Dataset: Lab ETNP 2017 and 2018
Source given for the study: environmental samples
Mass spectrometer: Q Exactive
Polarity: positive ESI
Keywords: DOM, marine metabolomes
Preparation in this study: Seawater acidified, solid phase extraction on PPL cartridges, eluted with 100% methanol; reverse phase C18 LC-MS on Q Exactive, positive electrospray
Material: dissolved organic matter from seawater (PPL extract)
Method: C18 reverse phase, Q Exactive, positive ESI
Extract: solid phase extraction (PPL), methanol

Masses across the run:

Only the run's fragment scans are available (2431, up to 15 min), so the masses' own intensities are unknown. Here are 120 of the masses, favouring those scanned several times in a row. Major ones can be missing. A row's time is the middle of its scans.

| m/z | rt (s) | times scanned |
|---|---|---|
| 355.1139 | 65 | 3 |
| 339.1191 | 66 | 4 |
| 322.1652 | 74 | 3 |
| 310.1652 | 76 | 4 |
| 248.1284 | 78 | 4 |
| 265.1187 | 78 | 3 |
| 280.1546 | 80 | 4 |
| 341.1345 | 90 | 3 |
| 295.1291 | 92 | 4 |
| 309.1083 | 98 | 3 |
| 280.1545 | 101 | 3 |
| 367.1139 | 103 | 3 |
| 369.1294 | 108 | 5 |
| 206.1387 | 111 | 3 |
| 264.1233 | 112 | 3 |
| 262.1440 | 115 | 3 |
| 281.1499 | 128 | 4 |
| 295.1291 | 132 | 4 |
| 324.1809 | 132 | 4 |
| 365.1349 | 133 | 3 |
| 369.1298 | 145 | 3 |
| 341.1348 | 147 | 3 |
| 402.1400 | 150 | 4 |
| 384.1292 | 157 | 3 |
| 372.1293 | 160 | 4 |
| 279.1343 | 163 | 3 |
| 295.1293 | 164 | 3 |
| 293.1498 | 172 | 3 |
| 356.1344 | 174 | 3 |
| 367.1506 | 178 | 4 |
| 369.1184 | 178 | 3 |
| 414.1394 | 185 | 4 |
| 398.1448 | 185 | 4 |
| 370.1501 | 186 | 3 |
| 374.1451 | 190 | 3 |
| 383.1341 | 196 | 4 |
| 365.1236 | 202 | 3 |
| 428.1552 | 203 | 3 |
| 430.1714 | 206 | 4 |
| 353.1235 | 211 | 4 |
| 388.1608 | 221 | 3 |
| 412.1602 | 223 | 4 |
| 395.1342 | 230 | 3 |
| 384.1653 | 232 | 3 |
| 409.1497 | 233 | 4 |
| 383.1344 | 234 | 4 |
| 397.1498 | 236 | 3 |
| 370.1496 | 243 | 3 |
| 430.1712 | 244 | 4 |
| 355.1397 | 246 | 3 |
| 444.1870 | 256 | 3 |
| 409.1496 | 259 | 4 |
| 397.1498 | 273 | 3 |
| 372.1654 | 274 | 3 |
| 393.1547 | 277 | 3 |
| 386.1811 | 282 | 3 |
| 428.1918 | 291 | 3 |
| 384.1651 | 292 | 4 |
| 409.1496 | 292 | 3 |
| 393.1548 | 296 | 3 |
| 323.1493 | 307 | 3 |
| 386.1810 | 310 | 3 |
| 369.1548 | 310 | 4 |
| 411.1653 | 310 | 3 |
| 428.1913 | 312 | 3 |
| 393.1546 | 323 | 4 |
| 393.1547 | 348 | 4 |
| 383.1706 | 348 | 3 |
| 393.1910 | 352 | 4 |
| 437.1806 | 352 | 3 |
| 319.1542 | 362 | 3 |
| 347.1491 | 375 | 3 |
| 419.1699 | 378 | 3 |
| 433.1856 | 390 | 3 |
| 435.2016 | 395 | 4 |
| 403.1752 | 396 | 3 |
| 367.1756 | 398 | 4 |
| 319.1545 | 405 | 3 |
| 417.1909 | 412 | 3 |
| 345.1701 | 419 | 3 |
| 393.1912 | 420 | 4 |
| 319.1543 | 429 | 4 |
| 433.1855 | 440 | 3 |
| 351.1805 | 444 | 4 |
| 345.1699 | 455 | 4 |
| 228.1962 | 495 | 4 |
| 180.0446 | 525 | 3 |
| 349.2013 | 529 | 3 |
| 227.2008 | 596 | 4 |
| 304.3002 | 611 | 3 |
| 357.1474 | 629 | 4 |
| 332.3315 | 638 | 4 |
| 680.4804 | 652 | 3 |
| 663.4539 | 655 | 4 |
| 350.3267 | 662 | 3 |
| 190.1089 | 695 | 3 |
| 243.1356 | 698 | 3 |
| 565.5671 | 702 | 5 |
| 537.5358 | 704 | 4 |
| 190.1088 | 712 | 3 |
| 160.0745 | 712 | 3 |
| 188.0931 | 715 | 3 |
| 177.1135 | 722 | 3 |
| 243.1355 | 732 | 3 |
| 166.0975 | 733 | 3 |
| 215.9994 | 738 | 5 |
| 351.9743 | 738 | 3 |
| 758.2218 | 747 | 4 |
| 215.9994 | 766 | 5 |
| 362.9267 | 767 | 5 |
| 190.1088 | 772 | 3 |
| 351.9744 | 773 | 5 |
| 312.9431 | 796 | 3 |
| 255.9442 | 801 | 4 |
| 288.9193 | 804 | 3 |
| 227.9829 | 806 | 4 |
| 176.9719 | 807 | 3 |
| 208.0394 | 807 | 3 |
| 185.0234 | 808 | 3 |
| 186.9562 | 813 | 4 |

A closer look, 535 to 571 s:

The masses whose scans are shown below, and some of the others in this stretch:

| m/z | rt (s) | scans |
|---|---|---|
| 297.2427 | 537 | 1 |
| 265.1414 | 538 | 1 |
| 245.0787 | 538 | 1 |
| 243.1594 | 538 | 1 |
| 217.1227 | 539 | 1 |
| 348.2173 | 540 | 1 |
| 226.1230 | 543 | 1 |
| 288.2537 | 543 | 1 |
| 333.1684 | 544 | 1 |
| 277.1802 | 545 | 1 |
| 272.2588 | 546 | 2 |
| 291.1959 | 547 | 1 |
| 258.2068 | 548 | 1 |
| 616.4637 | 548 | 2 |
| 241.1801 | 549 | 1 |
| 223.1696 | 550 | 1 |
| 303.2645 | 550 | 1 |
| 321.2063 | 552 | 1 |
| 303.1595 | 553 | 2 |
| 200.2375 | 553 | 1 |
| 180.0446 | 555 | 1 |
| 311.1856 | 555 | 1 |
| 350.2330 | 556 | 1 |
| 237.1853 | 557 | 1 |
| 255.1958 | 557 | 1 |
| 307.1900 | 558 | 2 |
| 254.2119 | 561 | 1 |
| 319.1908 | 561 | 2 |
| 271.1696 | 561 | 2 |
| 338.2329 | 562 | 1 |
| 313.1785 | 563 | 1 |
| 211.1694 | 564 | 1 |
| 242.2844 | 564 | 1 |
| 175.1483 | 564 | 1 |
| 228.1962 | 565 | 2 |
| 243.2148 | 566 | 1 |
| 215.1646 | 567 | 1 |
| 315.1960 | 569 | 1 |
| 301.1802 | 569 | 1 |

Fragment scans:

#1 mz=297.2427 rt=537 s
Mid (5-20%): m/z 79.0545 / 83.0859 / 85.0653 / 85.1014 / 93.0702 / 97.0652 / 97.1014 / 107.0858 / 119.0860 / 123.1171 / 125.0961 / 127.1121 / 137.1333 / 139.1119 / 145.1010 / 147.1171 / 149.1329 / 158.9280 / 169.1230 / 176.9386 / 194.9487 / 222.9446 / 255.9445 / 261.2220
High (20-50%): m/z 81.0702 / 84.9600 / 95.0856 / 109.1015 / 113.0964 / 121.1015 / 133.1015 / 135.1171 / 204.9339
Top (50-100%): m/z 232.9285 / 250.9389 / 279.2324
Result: Composition C18H33O3+; not identified further. Confidence 0.97.
Peak formulas, by exact mass:
  m/z 279.2324 C18H31O2+ (loss of H2O)
  m/z 261.2220 C18H29O+ (loss of 2 H2O)
  m/z 169.1230 C10H17O2+ (loss of C8H16O)
  m/z 149.1329 C11H17+ (loss of C7H16O3)
  m/z 147.1171 C11H15+
  m/z 145.1010 C11H13+
  m/z 139.1119 C9H15O+ (loss of C9H18O2)
  m/z 137.1333 C10H17+ (loss of C8H16O3)
  m/z 135.1171 C10H15+ (loss of C8H18O3)
  m/z 133.1015 C10H13+
  m/z 127.1121 C8H15O+ (loss of C10H18O2)
  m/z 125.0961 C8H13O+ (loss of C10H20O2)
  m/z 123.1171 C9H15+ (loss of C9H18O3)
  m/z 121.1015 C9H13+ (loss of C9H20O3)
  m/z 119.0860 C9H11+
  m/z 113.0964 C7H13O+ (loss of C11H20O2)
  m/z 109.1015 C8H13+ (loss of C10H20O3)
  m/z 107.0858 C8H11+ (loss of C10H22O3)
  m/z 97.1014 C7H13+
  m/z 97.0652 C6H9O+
  m/z 95.0856 C7H11+
  m/z 93.0702 C7H9+
  m/z 85.1014 C6H13+
  m/z 85.0653 C5H9O+
  m/z 83.0859 C6H11+
  m/z 81.0702 C6H9+
  m/z 79.0545 C6H7+

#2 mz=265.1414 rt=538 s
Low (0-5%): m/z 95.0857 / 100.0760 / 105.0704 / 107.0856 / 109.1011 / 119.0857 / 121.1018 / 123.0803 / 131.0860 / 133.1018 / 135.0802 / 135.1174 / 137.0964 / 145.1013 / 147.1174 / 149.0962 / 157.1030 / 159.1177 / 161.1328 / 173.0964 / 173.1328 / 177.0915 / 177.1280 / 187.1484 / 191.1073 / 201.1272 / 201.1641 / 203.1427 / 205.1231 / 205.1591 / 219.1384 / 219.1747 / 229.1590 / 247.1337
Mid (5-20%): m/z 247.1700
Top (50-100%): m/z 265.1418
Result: Best ion formula, uncertain: C13H22NaO4+. Confidence 0.68.
Peak formulas, by exact mass:
  m/z 265.1418 precursor
  m/z 205.1231 C13H17O2+
  m/z 191.1073 C12H15O2+
  m/z 177.1280 C12H17O+
  m/z 177.0915 C11H13O2+
  m/z 173.1328 C13H17+
  m/z 173.0964 C12H13O+
  m/z 161.1328 C12H17+
  m/z 159.1177 C12H15+
  m/z 149.0962 C10H13O+
  m/z 147.1174 C11H15+
  m/z 145.1013 C11H13+
  m/z 137.0964 C9H13O+ (loss of C4H9NaO3)
  m/z 135.1174 C10H15+ (loss of C3H7NaO4)
  m/z 135.0802 C9H11O+
  m/z 133.1018 C10H13+
  m/z 131.0860 C10H11+
  m/z 123.0803 C8H11O+ (loss of C5H11NaO3)
  m/z 121.1018 C9H13+ (loss of C4H9NaO4)
  m/z 119.0857 C9H11+
  m/z 109.1011 C8H13+ (loss of C5H9NaO4)
  m/z 107.0856 C8H11+ (loss of C5H11NaO4)
  m/z 105.0704 C8H9+
  m/z 95.0857 C7H11+ (loss of C6H11NaO4)

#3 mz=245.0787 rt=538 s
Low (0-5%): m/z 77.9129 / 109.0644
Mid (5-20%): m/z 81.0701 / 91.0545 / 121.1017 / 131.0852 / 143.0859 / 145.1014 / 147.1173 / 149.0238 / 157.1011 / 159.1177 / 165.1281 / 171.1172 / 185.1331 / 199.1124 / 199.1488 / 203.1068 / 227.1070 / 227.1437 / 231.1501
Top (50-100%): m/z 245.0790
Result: Composition C12H14NaO4+; not identified further. This scan alone may not settle the call.

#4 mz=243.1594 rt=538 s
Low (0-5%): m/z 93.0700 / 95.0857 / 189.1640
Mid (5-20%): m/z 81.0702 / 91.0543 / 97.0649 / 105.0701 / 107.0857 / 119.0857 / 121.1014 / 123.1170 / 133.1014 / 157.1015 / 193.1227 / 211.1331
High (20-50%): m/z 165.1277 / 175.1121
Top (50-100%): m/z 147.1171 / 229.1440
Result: Tentatively the lipid FA 12:2;O2 methyl ester (C13H22O4, [M+H]+). Confidence 0.55.
Peak formulas, by exact mass:
  m/z 229.1440 C12H21O4+ (loss of CH2)
  m/z 211.1331 C12H19O3+ (loss of CH4O)
  m/z 193.1227 C12H17O2+
  m/z 175.1121 C12H15O+
  m/z 165.1277 C11H17O+ (loss of C2H6O3)
  m/z 157.1015 C12H13+
  m/z 147.1171 C11H15+
  m/z 133.1014 C10H13+
  m/z 123.1170 C9H15+ (loss of C4H8O4)
  m/z 121.1014 C9H13+ (loss of C4H10O4)
  m/z 119.0857 C9H11+
  m/z 107.0857 C8H11+ (loss of C5H12O4)
  m/z 105.0701 C8H9+
  m/z 97.0649 C6H9O+ (loss of C7H14O3)
  m/z 95.0857 C7H11+ (loss of C6H12O4)
  m/z 93.0700 C7H9+ (loss of C6H14O4)
  m/z 91.0543 C7H7+
  m/z 81.0702 C6H9+ (loss of C7H14O4)

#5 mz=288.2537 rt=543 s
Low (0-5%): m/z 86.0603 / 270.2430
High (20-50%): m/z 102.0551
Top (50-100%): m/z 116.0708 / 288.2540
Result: Tentatively 2-(dodecylamino)-3-hydroxybutanoic acid, CCCCCCCCCCCCNC(C(=O)O)C(C)O or a related isomer (C16H33NO3, [M+H]+). Confidence 0.59.
Peak formulas, by exact mass:
  m/z 288.2540 precursor
  m/z 270.2430 C16H32NO2+ (loss of H2O)
  m/z 116.0708 C5H10NO2+ (loss of C11H24O)
  m/z 102.0551 C4H8NO2+ (loss of C12H26O)
  m/z 86.0603 C4H8NO+

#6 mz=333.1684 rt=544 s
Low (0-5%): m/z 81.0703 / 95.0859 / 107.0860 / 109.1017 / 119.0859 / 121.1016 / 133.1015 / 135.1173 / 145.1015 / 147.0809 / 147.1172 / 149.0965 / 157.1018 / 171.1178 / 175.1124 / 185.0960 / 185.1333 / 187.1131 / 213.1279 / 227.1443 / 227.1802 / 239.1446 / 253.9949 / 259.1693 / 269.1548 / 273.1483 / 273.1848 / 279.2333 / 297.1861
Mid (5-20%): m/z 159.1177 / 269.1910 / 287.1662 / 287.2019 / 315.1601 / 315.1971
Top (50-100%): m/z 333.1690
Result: Neutral losses: C2H4O2 to 273.1483, C2H2O3 to 259.1693. By mass alone: 157.1018 C12H13+, 149.0965 C10H13O+, 147.1172 C11H15+, 145.1015 C11H13+, 135.1173 C10H15+, 133.1015 C10H13+, 121.1016 C9H13+, 119.0859 C9H11+, 109.1017 C8H13+, 107.0860 C8H11+, 95.0859 C7H11+, 81.0703 C6H9+.

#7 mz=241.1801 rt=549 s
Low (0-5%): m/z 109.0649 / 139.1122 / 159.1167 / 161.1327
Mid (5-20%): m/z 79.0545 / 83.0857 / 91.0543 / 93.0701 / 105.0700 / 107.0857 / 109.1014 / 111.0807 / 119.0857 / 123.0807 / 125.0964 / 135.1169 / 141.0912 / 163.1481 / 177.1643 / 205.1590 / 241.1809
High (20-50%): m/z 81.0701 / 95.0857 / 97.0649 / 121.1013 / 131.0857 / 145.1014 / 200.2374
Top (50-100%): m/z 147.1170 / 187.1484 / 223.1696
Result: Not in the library, but it fragments like FA 18:2;O offset by -56.0626 = -C4H8. Likely C14H24O3, observed as [M+H]+. The scaffold is a hypothesis.
Peak formulas, by exact mass:
  m/z 241.1809 precursor
  m/z 223.1696 C14H23O2+ (loss of H2O)
  m/z 205.1590 C14H21O+ (loss of 2 H2O)
  m/z 187.1484 C14H19+ (loss of 3 H2O)
  m/z 177.1643 C13H21+ (loss of CH2O2 + H2O)
  m/z 163.1481 C12H19+ (loss of C2H6O3)
  m/z 161.1327 C12H17+
  m/z 159.1167 C12H15+
  m/z 147.1170 C11H15+
  m/z 145.1014 C11H13+
  m/z 141.0912 C8H13O2+ (loss of C6H12O)
  m/z 139.1122 C9H15O+ (loss of C5H10O2)
  m/z 135.1169 C10H15+ (loss of C4H10O3)
  m/z 131.0857 C10H11+
  m/z 125.0964 C8H13O+ (loss of C6H12O2)
  m/z 123.0807 C8H11O+ (loss of C6H14O2)
  m/z 121.1013 C9H13+ (loss of C5H12O3)
  m/z 119.0857 C9H11+
  m/z 111.0807 C7H11O+ (loss of C7H14O2)
  m/z 109.1014 C8H13+ (loss of C6H12O3)
  m/z 109.0649 C7H9O+ (loss of C7H16O2)
  m/z 107.0857 C8H11+ (loss of C6H14O3)
  m/z 105.0700 C8H9+
  m/z 97.0649 C6H9O+ (loss of C8H16O2)
  m/z 95.0857 C7H11+ (loss of C7H14O3)
  m/z 93.0701 C7H9+ (loss of C7H16O3)
  m/z 91.0543 C7H7+
  m/z 83.0857 C6H11+ (loss of C8H14O3)
  m/z 81.0701 C6H9+ (loss of C8H16O3)
  m/z 79.0545 C6H7+ (loss of C8H18O3)

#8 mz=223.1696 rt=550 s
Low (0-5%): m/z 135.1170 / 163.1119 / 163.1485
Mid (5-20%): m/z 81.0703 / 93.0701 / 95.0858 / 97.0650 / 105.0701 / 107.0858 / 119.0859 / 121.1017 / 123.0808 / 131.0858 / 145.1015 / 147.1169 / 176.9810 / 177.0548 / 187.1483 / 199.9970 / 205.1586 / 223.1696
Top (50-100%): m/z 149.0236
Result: Composition C14H23O2+; not identified further. Some main peaks are unassigned, so the spectrum may be mixed.

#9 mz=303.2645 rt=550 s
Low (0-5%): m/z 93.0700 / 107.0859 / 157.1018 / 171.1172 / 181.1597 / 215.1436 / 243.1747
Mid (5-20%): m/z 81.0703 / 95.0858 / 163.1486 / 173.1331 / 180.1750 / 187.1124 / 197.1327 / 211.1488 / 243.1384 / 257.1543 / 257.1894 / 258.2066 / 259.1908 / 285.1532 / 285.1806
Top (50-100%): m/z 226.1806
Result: Best ion formula, uncertain: C16H35N2O3+. Confidence 0.60.
Peak formulas, by exact mass:
  m/z 258.2066 C14H28NO3+ (loss of C2H7N)
  m/z 226.1806 C13H24NO2+
  m/z 163.1486 C12H19+
  m/z 157.1018 C12H13+
  m/z 107.0859 C8H11+
  m/z 95.0858 C7H11+
  m/z 93.0700 C7H9+
  m/z 81.0703 C6H9+

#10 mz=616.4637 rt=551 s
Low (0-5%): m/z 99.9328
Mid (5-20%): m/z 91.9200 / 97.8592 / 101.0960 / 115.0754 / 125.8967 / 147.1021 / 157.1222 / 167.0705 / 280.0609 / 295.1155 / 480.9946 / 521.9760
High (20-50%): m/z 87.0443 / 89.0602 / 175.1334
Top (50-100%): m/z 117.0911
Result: Likely PPG (10), CC(O)COC(C)COC(C)COC(C)COC(C)COC(C)COC(C)COC(C)COC(C)COC(C)CO or a close isomer (C30H62O11, [M+NH4]+). Confidence 0.84. Likely class: Organooxygen compounds.
Chance of each structure for C30H62O11 [M+NH4]+:
  PPG (10), CC(O)COC(C)COC(C)COC(C)COC(C)COC(C)COC(C)COC(C)COC(C)COC(C)CO 0.45
  CC(O)COC(C)COC(C)COC(C)COC(C)COCC(C)OCC(C)OCC(C)OCC(C)OCC(C)O 0.05
  other 0.50
Peak formulas, by exact mass:
  m/z 175.1334 C9H19O3+
  m/z 167.0705 C9H11O3+
  m/z 157.1222 C9H17O2+
  m/z 147.1021 C7H15O3+
  m/z 117.0911 C6H13O2+
  m/z 115.0754 C6H11O2+
  m/z 101.0960 C6H13O+
  m/z 89.0602 C4H9O2+
  m/z 87.0443 C4H7O2+

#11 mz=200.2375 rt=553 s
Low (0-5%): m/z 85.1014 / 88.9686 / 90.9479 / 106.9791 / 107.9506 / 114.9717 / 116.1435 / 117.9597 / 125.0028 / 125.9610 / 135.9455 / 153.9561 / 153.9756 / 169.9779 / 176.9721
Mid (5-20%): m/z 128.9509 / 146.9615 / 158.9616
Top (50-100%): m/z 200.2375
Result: Best ion formula, uncertain: C13H30N+. This spectrum alone may not be enough to confirm it.

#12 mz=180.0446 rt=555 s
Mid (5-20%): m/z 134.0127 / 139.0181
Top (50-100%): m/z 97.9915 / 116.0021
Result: Reads as calcium adduct ion (CaC6H10N3O+). Confidence 0.90.

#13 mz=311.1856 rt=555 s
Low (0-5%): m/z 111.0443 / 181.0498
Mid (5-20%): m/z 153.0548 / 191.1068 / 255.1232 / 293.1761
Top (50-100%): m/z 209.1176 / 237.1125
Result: Ion C17H27O5+, likely [M+H]+ of C17H26O5; structure open. Confidence 0.83.
Peak formulas, by exact mass:
  m/z 293.1761 C17H25O4+ (loss of H2O)
  m/z 255.1232 C13H19O5+ (loss of C4H8)
  m/z 237.1125 C13H17O4+ (loss of C4H10O)
  m/z 209.1176 C12H17O3+ (loss of C5H10O2)
  m/z 191.1068 C12H15O2+ (loss of C5H12O3)
  m/z 181.0498 C9H9O4+ (loss of C8H18O)
  m/z 153.0548 C8H9O3+ (loss of C9H18O2)
  m/z 111.0443 C6H7O2+

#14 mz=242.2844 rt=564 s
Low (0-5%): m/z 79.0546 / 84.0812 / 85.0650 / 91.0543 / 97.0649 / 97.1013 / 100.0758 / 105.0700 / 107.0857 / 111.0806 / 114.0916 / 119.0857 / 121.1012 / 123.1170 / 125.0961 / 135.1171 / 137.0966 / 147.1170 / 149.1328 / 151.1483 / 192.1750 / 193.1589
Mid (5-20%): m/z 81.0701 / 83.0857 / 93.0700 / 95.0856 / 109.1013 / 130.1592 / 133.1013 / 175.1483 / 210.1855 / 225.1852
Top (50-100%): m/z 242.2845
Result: Best ion formula, uncertain: C16H36N+.

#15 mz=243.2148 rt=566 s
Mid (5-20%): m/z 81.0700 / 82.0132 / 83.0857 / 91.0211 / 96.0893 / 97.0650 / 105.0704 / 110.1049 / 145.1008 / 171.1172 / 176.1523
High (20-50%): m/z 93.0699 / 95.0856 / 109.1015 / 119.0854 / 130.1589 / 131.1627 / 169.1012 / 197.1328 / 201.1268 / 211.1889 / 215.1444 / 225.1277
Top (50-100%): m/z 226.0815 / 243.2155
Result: Composition C14H28NO2+; not identified further. What was isolated is the M+1 isotope of that ion.

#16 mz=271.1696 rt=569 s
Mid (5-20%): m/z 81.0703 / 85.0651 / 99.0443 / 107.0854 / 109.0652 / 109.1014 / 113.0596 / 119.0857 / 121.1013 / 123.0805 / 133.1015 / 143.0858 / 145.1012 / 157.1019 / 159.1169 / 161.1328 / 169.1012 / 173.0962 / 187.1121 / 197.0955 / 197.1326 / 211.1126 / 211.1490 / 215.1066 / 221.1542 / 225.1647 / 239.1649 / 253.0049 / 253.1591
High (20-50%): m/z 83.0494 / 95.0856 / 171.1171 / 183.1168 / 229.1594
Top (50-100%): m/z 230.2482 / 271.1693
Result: Composition C18H23O2+; not identified further. Confidence 0.99.
Peak formulas, by exact mass:
  m/z 271.1693 precursor
  m/z 253.1591 C18H21O+ (loss of H2O)
  m/z 229.1594 C16H21O+ (loss of C2H2O)
  m/z 225.1647 C17H21+ (loss of CH2O2)
  m/z 221.1542 C14H21O2+ (loss of C4H2)
  m/z 215.1066 C14H15O2+ (loss of C4H8)
  m/z 211.1490 C16H19+ (loss of C2H4O2)
  m/z 211.1126 C15H15O+ (loss of C3H8O)
  m/z 197.1326 C15H17+ (loss of C3H6O2)
  m/z 197.0955 C14H13O+ (loss of C4H10O)
  m/z 187.1121 C13H15O+ (loss of C5H8O)
  m/z 183.1168 C14H15+ (loss of C4H8O2)
  m/z 173.0962 C12H13O+ (loss of C6H10O)
  m/z 171.1171 C13H15+ (loss of C5H8O2)
  m/z 169.1012 C13H13+ (loss of C5H10O2)
  m/z 161.1328 C12H17+ (loss of C6H6O2)
  m/z 159.1169 C12H15+ (loss of C6H8O2)
  m/z 157.1019 C12H13+ (loss of C6H10O2)
  m/z 145.1012 C11H13+ (loss of C7H10O2)
  m/z 143.0858 C11H11+ (loss of C7H12O2)
  m/z 133.1015 C10H13+ (loss of C8H10O2)
  m/z 123.0805 C8H11O+ (loss of C10H12O)
  m/z 121.1013 C9H13+ (loss of C9H10O2)
  m/z 119.0857 C9H11+ (loss of C9H12O2)
  m/z 113.0596 C6H9O2+ (loss of C12H14)
  m/z 109.1014 C8H13+ (loss of C10H10O2)
  m/z 109.0652 C7H9O+ (loss of C11H14O)
  m/z 107.0854 C8H11+ (loss of C10H12O2)
  m/z 99.0443 C5H7O2+ (loss of C13H16)
  m/z 95.0856 C7H11+ (loss of C11H12O2)
  m/z 85.0651 C5H9O+ (loss of C13H14O)
  m/z 83.0494 C5H7O+ (loss of C13H16O)
  m/z 81.0703 C6H9+ (loss of C12H14O2)

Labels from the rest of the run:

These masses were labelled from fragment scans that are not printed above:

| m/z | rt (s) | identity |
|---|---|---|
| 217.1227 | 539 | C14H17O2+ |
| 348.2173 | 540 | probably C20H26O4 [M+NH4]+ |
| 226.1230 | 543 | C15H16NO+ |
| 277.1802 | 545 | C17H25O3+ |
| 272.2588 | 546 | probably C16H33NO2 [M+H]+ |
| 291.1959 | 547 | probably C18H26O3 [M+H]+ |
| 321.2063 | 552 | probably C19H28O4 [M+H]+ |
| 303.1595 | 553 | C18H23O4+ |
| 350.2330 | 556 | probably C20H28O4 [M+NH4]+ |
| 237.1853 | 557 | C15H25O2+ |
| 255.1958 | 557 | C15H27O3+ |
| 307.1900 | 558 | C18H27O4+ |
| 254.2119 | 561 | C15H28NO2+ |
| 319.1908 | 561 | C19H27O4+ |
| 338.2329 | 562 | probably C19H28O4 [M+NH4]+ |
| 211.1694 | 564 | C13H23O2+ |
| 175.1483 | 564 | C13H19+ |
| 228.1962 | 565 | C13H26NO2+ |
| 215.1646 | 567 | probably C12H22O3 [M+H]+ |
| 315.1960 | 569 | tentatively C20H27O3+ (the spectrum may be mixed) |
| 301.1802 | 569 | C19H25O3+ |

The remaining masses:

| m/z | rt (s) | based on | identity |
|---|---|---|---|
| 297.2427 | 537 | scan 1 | C18H33O3+ |
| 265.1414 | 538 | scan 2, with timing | probably [M+Na]+ of the molecule that gives 243.1594 (tentatively FA 12:2;O2 methyl ester) |
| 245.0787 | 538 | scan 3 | probably C12H14NaO4+ |
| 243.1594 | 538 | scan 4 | tentatively FA 12:2;O2 methyl ester, C13H22O4 [M+H]+ |
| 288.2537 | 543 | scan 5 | tentatively 2-(dodecylamino)-3-hydroxybutanoic acid or an isomer, C16H33NO3 [M+H]+ |
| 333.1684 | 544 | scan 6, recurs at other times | unknown (perhaps background, or a peak's tail) |
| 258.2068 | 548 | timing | probably [M+NH4]+ of the molecule that gives 241.1801 (C14H24O3) |
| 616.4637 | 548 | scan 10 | likely PPG (10) or an isomer, C30H62O11 [M+NH4]+, usually a lab contaminant |
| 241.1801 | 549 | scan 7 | probably C14H24O3 [M+H]+ |
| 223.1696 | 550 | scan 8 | probably C14H23O2+ (the spectrum may be mixed) |
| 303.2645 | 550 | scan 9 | tentatively C16H35N2O3+ |
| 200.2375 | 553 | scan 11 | tentatively C13H30N+ |
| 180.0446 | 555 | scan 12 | probably a calcium adduct ion |
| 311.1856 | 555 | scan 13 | probably C17H26O5 [M+H]+ |
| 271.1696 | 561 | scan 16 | C18H23O2+ |
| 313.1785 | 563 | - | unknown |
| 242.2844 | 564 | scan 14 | tentatively C16H36N+ |
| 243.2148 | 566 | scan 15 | perhaps an isotope peak of C14H28NO2+ |

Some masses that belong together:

- At 538 s, 2 masses probably come from one molecule, tentatively FA 12:2;O2 methyl ester (C13H22O4): 243.1594 [M+H]+ and 265.1414 [M+Na]+.
- At 549 s, 2 masses probably come from one molecule, C14H24O3: 241.1801 [M+H]+ and 258.2068 [M+NH4]+.